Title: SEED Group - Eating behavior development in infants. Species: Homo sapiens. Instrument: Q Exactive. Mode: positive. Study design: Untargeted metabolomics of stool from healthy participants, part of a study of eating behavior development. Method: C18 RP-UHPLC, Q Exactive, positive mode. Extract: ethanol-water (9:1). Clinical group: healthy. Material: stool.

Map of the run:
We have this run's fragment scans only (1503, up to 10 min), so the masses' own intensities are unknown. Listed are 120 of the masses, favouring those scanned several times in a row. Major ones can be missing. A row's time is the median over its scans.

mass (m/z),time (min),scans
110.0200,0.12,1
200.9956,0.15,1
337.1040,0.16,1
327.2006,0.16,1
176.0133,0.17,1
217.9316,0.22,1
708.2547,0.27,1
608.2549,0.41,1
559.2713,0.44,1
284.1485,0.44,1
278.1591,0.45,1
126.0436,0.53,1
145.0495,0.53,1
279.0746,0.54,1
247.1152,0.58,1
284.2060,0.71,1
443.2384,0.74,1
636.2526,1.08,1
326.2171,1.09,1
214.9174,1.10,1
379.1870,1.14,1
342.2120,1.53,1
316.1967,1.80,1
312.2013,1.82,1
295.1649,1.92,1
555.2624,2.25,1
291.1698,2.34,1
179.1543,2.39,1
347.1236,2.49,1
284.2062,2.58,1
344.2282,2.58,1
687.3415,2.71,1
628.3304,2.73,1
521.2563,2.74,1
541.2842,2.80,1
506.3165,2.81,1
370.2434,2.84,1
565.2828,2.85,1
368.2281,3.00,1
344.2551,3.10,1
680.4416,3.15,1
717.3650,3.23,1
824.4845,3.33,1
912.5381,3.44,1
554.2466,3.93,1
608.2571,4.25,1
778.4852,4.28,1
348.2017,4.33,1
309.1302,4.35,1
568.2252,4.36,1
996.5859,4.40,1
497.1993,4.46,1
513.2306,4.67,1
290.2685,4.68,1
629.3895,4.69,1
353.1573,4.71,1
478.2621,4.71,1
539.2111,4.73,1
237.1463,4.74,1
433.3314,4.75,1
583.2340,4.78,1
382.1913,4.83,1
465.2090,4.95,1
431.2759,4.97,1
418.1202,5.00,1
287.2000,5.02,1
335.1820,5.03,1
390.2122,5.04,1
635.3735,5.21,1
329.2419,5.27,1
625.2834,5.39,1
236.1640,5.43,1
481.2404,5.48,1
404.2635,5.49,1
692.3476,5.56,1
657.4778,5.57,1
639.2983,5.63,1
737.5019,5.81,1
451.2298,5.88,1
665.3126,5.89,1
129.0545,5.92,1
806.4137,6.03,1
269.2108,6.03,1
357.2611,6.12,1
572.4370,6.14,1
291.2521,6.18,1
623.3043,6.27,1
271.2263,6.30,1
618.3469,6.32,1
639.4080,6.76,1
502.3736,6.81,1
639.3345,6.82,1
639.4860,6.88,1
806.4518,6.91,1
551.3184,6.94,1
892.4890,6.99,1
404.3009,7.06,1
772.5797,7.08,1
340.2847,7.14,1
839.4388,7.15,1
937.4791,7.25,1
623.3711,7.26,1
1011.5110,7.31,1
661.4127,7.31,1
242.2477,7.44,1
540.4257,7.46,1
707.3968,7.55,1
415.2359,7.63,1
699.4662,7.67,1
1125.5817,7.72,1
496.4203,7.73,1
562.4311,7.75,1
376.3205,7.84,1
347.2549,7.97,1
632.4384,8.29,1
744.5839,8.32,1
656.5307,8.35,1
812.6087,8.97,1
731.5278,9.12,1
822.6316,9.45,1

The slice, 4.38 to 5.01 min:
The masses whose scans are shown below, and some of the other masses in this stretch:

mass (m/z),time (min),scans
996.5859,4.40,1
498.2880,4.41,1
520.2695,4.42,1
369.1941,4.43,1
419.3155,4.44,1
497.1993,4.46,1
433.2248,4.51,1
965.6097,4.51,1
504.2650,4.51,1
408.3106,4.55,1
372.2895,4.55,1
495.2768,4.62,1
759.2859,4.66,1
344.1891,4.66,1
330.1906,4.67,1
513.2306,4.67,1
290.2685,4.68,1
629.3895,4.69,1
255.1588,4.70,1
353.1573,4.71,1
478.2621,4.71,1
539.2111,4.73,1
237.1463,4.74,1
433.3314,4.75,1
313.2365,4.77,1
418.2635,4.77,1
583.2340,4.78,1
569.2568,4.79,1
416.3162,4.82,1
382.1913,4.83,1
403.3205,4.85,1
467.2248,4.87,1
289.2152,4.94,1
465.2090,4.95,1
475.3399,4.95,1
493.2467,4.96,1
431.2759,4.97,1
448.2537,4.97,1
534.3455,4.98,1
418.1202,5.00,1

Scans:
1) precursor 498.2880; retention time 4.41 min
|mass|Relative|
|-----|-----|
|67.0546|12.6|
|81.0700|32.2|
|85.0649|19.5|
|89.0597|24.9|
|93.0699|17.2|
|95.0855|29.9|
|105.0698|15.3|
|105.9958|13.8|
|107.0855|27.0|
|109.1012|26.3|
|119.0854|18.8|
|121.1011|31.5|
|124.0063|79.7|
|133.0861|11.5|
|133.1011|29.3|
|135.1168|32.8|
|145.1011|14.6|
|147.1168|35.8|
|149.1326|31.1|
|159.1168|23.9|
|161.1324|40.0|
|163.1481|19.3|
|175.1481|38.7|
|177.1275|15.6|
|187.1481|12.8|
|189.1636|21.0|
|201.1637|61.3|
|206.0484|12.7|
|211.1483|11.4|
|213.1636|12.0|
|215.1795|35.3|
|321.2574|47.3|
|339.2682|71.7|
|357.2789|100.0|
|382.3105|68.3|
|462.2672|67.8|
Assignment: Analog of Cys-UDCA (CC(CCC(=O)NC(CS)C(=O)O)C1CCC2C3C(O)CC4CC(O)CCC4(C)C3CCC12C); mass difference +1.9793, +O -CH2. 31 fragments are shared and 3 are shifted. Ion C26H44NO6S+, neutral C26H43NO6S. The scaffold is a hypothesis.
Annotated peaks:
462.2672 C26H40NO4S+ loss of 2 H2O
339.2682 C24H35O+
321.2574 C24H33+
215.1795 C16H23+
213.1636 C16H21+
211.1483 C16H19+
206.0484 C7H12NO4S+
201.1637 C15H21+
189.1636 C14H21+
187.1481 C14H19+
177.1275 C12H17O+
175.1481 C13H19+
163.1481 C12H19+
161.1324 C12H17+
159.1168 C12H15+
149.1326 C11H17+
147.1168 C11H15+
145.1011 C11H13+
135.1168 C10H15+
124.0063 C2H6NO3S+
119.0854 C9H11+
109.1012 C8H13+
107.0855 C8H11+
105.0698 C8H9+
95.0855 C7H11+
93.0699 C7H9+
85.0649 C5H9O+
81.0700 C6H9+

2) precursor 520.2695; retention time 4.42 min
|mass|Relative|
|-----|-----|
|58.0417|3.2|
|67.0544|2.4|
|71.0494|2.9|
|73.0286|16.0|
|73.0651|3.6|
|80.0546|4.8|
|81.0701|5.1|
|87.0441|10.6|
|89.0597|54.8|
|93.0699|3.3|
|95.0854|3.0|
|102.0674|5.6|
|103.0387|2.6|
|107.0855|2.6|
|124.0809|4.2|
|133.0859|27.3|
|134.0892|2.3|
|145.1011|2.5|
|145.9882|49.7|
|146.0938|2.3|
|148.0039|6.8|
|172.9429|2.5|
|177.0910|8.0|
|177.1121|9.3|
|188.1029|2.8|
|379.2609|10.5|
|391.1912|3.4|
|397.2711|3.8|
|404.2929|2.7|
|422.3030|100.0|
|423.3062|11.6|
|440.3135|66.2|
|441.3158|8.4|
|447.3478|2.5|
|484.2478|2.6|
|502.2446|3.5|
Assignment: Ion formula probably C26H43NNaO6S+. Estimated probability 0.78.
Annotated peaks:
440.3135 C26H43NNaO3+ loss of SO3
422.3030 C26H41NNaO2+ loss of H2O4S
379.2609 C24H36NaO2+
177.0910 C11H13O2+
145.9882 C2H5NNaO3S+
87.0441 C4H7O2+
81.0701 C6H9+
73.0286 C3H5O2+

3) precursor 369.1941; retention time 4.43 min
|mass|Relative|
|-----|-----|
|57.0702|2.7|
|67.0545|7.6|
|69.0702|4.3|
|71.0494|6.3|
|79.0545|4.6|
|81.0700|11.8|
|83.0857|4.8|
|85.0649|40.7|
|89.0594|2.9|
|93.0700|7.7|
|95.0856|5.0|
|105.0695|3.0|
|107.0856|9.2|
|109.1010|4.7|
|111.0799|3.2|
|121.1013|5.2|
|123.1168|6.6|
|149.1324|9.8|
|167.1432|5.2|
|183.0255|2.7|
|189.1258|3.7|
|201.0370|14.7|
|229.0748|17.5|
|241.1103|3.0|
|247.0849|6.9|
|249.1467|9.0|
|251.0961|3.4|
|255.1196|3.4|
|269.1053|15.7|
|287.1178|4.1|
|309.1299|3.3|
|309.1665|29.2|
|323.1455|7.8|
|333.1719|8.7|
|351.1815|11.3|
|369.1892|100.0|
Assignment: Neutral losses: 2 H2O to 333.1719. Fragments with one fitting formula: 149.1324 C11H17+, 123.1168 C9H15+, 109.1010 C8H13+, 107.0856 C8H11+, 105.0695 C8H9+, 95.0856 C7H11+, 93.0700 C7H9+, 89.0594 C4H9O2+, 83.0857 C6H11+, 81.0700 C6H9+, 79.0545 C6H7+, 71.0494 C4H7O+, 69.0702 C5H9+, 67.0545 C5H7+, 57.0702 C4H9+. Formula: undetermined. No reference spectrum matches.

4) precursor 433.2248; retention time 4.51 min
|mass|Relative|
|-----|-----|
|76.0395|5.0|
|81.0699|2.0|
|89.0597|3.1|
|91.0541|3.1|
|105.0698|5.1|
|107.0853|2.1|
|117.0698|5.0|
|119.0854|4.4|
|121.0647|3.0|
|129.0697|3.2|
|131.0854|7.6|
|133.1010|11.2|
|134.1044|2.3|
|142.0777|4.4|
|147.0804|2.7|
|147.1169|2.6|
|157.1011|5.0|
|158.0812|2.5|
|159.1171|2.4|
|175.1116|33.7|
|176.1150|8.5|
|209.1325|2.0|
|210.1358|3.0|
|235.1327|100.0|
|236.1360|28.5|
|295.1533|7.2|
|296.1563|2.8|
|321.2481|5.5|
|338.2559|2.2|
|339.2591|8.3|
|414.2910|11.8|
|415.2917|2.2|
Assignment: Fragments with one fitting formula: 131.0854 C10H11+, 117.0698 C9H9+, 105.0698 C8H9+. Formula: undetermined. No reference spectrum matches.

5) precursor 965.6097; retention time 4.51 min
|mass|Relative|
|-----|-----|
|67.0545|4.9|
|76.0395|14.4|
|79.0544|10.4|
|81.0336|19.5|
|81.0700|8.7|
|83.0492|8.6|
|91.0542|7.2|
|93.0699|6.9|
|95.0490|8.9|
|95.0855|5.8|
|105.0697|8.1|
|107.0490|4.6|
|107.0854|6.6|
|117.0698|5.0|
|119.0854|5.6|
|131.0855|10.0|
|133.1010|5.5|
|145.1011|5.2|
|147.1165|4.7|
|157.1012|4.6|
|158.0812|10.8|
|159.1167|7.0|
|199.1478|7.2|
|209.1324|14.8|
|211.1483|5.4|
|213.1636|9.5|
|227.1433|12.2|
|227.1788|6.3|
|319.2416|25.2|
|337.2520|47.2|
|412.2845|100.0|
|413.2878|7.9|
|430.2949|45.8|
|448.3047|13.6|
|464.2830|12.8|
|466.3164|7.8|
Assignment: Fragments with one fitting formula: 159.1167 C12H15+, 145.1011 C11H13+, 131.0855 C10H11+, 119.0854 C9H11+, 107.0854 C8H11+, 105.0697 C8H9+, 95.0855 C7H11+, 93.0699 C7H9+, 91.0542 C7H7+, 81.0700 C6H9+, 79.0544 C6H7+, 76.0395 C2H6NO2+. Formula: undetermined. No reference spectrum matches.

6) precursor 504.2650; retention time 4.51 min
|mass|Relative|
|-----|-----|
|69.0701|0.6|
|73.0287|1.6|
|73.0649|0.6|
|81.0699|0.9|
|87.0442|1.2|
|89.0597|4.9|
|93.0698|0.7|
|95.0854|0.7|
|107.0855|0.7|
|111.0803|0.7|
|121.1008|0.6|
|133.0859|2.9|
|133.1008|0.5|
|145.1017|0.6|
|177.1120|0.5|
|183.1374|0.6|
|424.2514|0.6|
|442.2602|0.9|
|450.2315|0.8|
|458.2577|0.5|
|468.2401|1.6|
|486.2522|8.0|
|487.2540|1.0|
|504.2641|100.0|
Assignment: Fragments with one fitting formula: 145.1017 C11H13+, 107.0855 C8H11+, 95.0854 C7H11+, 93.0698 C7H9+, 89.0597 C4H9O2+, 87.0442 C4H7O2+, 81.0699 C6H9+, 73.0649 C4H9O+, 73.0287 C3H5O2+, 69.0701 C5H9+. Candidate ion formulas, none certain: C24H44NO6P2+, score 0.28. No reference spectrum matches.

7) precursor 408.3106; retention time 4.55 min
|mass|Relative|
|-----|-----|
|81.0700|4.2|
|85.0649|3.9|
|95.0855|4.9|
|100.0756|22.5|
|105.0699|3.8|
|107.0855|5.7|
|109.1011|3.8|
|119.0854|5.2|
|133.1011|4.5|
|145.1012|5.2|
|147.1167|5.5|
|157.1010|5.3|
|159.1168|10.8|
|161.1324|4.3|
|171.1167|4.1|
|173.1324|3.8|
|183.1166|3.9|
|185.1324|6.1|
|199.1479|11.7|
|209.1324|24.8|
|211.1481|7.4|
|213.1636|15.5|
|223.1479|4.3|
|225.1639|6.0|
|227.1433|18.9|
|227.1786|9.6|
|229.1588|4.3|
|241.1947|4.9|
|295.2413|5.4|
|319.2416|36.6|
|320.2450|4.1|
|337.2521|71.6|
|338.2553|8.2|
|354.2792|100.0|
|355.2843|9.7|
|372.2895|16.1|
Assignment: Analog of glycocholic acid (CC(CCC(O)=NCC(=O)O)C1CCC2C3C(O)CC4CC(O)CCC4(C)C3CC(O)C12C); mass difference -58.0055, -C2H2O2. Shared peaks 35, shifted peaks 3. Formula C24H41NO4, [M+H]+. Treat the relationship as a lead only.
Annotated peaks:
372.2895 C24H38NO2+ loss of 2 H2O
354.2792 C24H36NO+ loss of 3 H2O
337.2521 C24H33O+
319.2416 C24H31+
295.2413 C22H31+
223.1479 C17H19+
213.1636 C16H21+
211.1481 C16H19+
209.1324 C16H17+
199.1479 C15H19+
185.1324 C14H17+
183.1166 C14H15+
173.1324 C13H17+
171.1167 C13H15+
161.1324 C12H17+
159.1168 C12H15+
157.1010 C12H13+
147.1167 C11H15+
145.1012 C11H13+
119.0854 C9H11+
107.0855 C8H11+
100.0756 C5H10NO+
81.0700 C6H9+

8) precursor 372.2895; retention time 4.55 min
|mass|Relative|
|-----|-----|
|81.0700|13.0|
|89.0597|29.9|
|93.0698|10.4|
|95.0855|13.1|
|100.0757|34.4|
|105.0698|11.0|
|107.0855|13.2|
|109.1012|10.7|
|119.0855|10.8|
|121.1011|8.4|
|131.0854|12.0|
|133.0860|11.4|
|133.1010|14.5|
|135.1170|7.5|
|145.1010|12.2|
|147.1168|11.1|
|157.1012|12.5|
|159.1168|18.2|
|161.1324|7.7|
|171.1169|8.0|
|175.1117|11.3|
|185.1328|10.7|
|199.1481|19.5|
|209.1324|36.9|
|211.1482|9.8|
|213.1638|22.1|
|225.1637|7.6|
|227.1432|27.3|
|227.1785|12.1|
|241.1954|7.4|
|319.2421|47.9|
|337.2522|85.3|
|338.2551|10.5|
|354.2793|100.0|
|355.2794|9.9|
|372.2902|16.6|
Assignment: Comes out with scan 7, and the two masses fit one molecule, C24H41NO4, as [M+H]+ there and [M+H-2H2O]+ here. That would make the ion C24H38NO2+.
Annotated peaks:
372.2902 C24H38NO2+ (precursor)
354.2793 C24H36NO+ loss of H2O
337.2522 C24H33O+ loss of H2O + NH3
319.2421 C24H31+ loss of 2 H2O + NH3
241.1954 C18H25+
227.1785 C17H23+
227.1432 C16H19O+
225.1637 C17H21+
213.1638 C16H21+
211.1482 C16H19+
199.1481 C15H19+
185.1328 C14H17+
175.1117 C12H15O+
171.1169 C13H15+
161.1324 C12H17+
159.1168 C12H15+
157.1012 C12H13+
147.1168 C11H15+
145.1010 C11H13+
135.1170 C10H15+
131.0854 C10H11+
119.0855 C9H11+
109.1012 C8H13+
107.0855 C8H11+
105.0698 C8H9+
100.0757 C5H10NO+
95.0855 C7H11+
93.0698 C7H9+
81.0700 C6H9+

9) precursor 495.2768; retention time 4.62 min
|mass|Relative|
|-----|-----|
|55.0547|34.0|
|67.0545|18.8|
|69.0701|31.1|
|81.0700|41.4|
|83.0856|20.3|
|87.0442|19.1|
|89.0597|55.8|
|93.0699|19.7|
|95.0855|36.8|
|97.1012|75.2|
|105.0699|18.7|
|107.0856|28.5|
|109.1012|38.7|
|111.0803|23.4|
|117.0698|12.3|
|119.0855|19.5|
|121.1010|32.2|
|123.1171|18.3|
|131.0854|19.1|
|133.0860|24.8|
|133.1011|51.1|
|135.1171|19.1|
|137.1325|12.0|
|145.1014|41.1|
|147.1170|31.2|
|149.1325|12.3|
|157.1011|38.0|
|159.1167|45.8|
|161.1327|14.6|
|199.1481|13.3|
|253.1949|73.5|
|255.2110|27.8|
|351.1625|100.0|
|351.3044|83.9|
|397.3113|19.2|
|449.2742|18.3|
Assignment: Candidate ion formulas, none certain: C27H43O6S+, score 0.79. Under C27H43O6S+: peaks explained: 449.2742 C26H41O4S+, 397.3113 C27H41O2+, 351.3044 C26H39+, 351.1625 C19H27O4S+, 255.2110 C19H27+, 253.1949 C19H25+, 199.1481 C15H19+, 161.1327 C12H17+, 159.1167 C12H15+, 157.1011 C12H13+, 149.1325 C11H17+, 147.1170 C11H15+, 145.1014 C11H13+, 137.1325 C10H17+, 135.1171 C10H15+, 131.0854 C10H11+, 123.1171 C9H15+, 119.0855 C9H11+, 117.0698 C9H9+, 111.0803 C7H11O+, 109.1012 C8H13+, 107.0856 C8H11+, 105.0699 C8H9+, 97.1012 C7H13+, 95.0855 C7H11+, 93.0699 C7H9+, 87.0442 C4H7O2+, 83.0856 C6H11+, 81.0700 C6H9+, 69.0701 C5H9+, 67.0545 C5H7+, 55.0547 C4H7+. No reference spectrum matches.

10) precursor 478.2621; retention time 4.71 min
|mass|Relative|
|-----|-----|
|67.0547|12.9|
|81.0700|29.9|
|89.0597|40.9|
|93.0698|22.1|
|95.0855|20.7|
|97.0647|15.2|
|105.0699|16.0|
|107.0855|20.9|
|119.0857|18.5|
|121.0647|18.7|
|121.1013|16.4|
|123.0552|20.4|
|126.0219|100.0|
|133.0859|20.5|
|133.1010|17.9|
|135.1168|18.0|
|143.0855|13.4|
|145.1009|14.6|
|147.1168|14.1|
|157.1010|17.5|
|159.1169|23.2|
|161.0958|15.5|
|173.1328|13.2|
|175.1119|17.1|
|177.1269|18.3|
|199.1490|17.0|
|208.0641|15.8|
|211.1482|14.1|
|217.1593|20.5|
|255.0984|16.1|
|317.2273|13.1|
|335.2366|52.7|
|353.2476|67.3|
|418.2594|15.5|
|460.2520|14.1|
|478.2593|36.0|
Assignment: C26H40NO5S+; most likely C26H39NO5S as [M+H]+. No structure assigned. Estimated probability 0.83.
Annotated peaks:
478.2593 C26H40NO5S+ (precursor)
460.2520 C26H38NO4S+ loss of H2O
418.2594 C24H36NO5+ loss of C2H4S
353.2476 C24H33O2+
335.2366 C24H31O+
317.2273 C24H29+
217.1593 C15H21O+
211.1482 C16H19+
208.0641 C7H14NO4S+
199.1490 C15H19+
177.1269 C12H17O+
175.1119 C12H15O+
173.1328 C13H17+
161.0958 C11H13O+
159.1169 C12H15+
157.1010 C12H13+
147.1168 C11H15+
145.1009 C11H13+
143.0855 C11H11+
135.1168 C10H15+
126.0219 C2H8NO3S+
121.0647 C8H9O+
119.0857 C9H11+
107.0855 C8H11+
105.0699 C8H9+
97.0647 C6H9O+
95.0855 C7H11+
93.0698 C7H9+
81.0700 C6H9+
67.0547 C5H7+
Candidates, with the chance of each:
16% CC(CCC(=O)NCCS(=O)(=O)O)C1CCC2C3C=CC4=CC(=O)CCC4(C)C3CCC12C as [M+H]+ (in silico)
5% CC(CCC(=O)NCCS(=O)(=O)O)C1CCC2C3C(O)CC4=CC(=O)CCC4(C)C3CCC12C as [M+H-H2O]+
79% not listed

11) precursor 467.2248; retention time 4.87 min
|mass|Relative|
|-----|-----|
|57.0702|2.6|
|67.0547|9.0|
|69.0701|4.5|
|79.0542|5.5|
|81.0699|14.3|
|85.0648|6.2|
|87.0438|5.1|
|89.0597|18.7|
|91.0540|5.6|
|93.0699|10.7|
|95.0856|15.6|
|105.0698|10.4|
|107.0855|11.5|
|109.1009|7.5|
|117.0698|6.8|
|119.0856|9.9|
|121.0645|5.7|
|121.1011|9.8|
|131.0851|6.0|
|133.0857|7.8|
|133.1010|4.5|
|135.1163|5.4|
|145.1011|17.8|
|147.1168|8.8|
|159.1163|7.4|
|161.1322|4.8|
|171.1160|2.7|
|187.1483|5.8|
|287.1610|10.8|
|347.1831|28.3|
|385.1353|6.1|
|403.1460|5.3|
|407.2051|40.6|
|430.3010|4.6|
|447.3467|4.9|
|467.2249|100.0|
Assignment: C22H36NaO9+; most likely C22H36O9 as [M+Na]+. No structure assigned. Estimated probability 0.93.
Annotated peaks:
467.2249 C22H36NaO9+ (precursor)
407.2051 C20H32NaO7+ loss of C2H4O2
347.1831 C18H28NaO5+
287.1610 C16H24NaO3+
187.1483 C14H19+
171.1160 C13H15+
161.1322 C12H17+
159.1163 C12H15+
147.1168 C11H15+
145.1011 C11H13+
135.1163 C10H15+
131.0851 C10H11+
121.0645 C8H9O+
119.0856 C9H11+
117.0698 C9H9+
109.1009 C8H13+
107.0855 C8H11+
105.0698 C8H9+
95.0856 C7H11+
93.0699 C7H9+
91.0540 C7H7+
89.0597 C4H9O2+
87.0438 C4H7O2+
85.0648 C5H9O+
81.0699 C6H9+
79.0542 C6H7+
69.0701 C5H9+
67.0547 C5H7+
57.0702 C4H9+

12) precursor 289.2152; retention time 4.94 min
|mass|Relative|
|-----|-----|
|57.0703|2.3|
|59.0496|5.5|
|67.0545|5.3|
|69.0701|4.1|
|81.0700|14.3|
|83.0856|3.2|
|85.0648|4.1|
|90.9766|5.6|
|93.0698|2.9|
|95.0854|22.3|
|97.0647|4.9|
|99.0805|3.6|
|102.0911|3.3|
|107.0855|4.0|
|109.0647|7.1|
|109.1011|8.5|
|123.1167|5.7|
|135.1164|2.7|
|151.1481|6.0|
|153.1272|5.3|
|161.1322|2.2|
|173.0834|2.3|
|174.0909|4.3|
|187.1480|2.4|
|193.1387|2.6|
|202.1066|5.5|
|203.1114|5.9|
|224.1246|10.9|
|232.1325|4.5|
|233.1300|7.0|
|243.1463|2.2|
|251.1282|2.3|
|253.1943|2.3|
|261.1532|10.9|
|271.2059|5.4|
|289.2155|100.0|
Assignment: Composition C19H29O2+; not identified further. Estimated probability 0.97.
Annotated peaks:
289.2155 C19H29O2+ (precursor)
271.2059 C19H27O+ loss of H2O
253.1943 C19H25+ loss of 2 H2O
187.1480 C14H19+
161.1322 C12H17+
153.1272 C10H17O+
151.1481 C11H19+
135.1164 C10H15+
123.1167 C9H15+
109.1011 C8H13+
109.0647 C7H9O+
107.0855 C8H11+
99.0805 C6H11O+
97.0647 C6H9O+
95.0854 C7H11+
93.0698 C7H9+
85.0648 C5H9O+
83.0856 C6H11+
81.0700 C6H9+
69.0701 C5H9+
67.0545 C5H7+
59.0496 C3H7O+
57.0703 C4H9+

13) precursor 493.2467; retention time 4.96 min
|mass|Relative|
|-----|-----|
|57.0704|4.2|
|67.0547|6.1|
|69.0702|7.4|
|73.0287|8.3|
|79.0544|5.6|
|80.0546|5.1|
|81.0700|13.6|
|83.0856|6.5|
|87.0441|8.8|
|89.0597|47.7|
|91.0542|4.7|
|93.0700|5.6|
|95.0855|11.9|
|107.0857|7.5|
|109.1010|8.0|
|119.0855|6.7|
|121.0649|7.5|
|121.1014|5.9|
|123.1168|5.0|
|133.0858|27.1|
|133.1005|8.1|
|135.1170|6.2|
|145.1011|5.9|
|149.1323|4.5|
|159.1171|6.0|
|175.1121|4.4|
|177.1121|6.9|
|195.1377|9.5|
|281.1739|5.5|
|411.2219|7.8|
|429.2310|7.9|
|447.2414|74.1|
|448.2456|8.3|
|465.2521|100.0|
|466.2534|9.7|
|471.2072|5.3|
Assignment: Neutral losses: CO to 465.2521, CH2O2 to 447.2414. Fragments with one fitting formula: 159.1171 C12H15+, 145.1011 C11H13+, 135.1170 C10H15+, 123.1168 C9H15+, 121.0649 C8H9O+, 119.0855 C9H11+, 109.1010 C8H13+, 107.0857 C8H11+, 95.0855 C7H11+, 93.0700 C7H9+, 89.0597 C4H9O2+, 87.0441 C4H7O2+, 83.0856 C6H11+, 81.0700 C6H9+, 79.0544 C6H7+, 73.0287 C3H5O2+, 69.0702 C5H9+, 67.0547 C5H7+. Formula: undetermined. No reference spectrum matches.

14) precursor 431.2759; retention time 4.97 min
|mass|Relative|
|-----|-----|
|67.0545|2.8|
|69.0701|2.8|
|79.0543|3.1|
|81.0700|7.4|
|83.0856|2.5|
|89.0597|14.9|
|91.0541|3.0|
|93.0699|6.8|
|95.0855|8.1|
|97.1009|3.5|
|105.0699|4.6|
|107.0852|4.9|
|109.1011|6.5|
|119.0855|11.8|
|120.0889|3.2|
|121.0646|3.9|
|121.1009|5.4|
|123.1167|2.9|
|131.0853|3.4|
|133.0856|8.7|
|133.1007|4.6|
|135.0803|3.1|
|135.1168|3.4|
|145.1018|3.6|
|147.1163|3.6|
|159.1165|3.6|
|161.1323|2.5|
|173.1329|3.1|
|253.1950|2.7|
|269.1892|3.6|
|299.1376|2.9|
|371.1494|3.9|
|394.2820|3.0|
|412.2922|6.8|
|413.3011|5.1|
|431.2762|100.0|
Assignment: C24H40NaO5+; most likely C24H40O5 as [M+Na]+. No structure assigned. Estimated probability 0.89.
Annotated peaks:
431.2762 C24H40NaO5+ (precursor)
269.1892 C17H26NaO+
173.1329 C13H17+
161.1323 C12H17+
159.1165 C12H15+
147.1163 C11H15+
145.1018 C11H13+
135.1168 C10H15+
135.0803 C9H11O+
131.0853 C10H11+
123.1167 C9H15+
121.0646 C8H9O+
119.0855 C9H11+
109.1011 C8H13+
107.0852 C8H11+
105.0699 C8H9+
97.1009 C7H13+
95.0855 C7H11+
93.0699 C7H9+
91.0541 C7H7+
83.0856 C6H11+
81.0700 C6H9+
79.0543 C6H7+
69.0701 C5H9+
67.0545 C5H7+

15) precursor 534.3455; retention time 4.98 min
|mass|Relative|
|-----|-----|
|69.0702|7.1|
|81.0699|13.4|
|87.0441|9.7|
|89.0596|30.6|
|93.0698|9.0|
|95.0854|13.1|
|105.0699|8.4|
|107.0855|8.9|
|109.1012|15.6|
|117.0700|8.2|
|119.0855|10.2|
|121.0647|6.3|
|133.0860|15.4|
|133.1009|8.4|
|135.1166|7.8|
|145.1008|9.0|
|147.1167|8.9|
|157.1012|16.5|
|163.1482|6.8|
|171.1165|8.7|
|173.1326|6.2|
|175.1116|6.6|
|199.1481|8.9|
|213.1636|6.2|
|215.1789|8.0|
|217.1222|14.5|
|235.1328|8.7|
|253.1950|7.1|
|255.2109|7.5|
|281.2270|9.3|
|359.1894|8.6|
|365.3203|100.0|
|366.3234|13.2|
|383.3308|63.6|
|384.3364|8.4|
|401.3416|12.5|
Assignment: Ion formula probably C27H52NO7S+. A better scan would help confirm this.

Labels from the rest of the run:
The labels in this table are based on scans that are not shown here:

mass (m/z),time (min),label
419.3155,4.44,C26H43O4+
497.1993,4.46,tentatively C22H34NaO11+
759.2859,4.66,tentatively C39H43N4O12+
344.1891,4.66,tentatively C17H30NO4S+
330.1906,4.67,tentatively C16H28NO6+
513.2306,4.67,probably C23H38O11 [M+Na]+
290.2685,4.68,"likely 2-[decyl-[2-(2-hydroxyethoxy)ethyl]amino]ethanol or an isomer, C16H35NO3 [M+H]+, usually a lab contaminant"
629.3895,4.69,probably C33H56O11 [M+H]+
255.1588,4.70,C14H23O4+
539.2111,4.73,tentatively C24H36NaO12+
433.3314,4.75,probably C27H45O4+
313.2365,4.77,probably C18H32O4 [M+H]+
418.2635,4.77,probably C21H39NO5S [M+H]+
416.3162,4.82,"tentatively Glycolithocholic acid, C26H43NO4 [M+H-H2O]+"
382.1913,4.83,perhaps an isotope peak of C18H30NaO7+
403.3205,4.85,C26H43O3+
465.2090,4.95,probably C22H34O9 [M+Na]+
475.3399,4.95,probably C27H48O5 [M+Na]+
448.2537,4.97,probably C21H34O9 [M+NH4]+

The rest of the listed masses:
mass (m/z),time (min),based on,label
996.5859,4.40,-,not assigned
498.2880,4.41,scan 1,C26H44NO6S+
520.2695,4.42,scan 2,tentatively C26H43NNaO6S+
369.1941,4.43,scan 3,not assigned
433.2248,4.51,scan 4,not assigned
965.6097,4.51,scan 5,not assigned
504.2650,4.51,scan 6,not assigned
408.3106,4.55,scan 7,probably C24H41NO4 [M+H]+
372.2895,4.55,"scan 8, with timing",probably [M+H-2H2O]+ of the molecule that gives 408.3106 (C24H41NO4)
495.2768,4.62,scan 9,not assigned
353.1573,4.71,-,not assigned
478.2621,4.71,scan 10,probably C26H39NO5S [M+H]+
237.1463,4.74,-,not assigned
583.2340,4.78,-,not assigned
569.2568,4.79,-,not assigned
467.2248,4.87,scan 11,probably C22H36O9 [M+Na]+
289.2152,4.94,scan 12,C19H29O2+
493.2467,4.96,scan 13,not assigned
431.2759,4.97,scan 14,probably C24H40O5 [M+Na]+
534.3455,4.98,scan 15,tentatively C27H52NO7S+
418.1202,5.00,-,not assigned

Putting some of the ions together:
- At 4.55 min, 2 masses probably come from one molecule, C24H41NO4: 408.3106 [M+H]+ and 372.2895 [M+H-2H2O]+.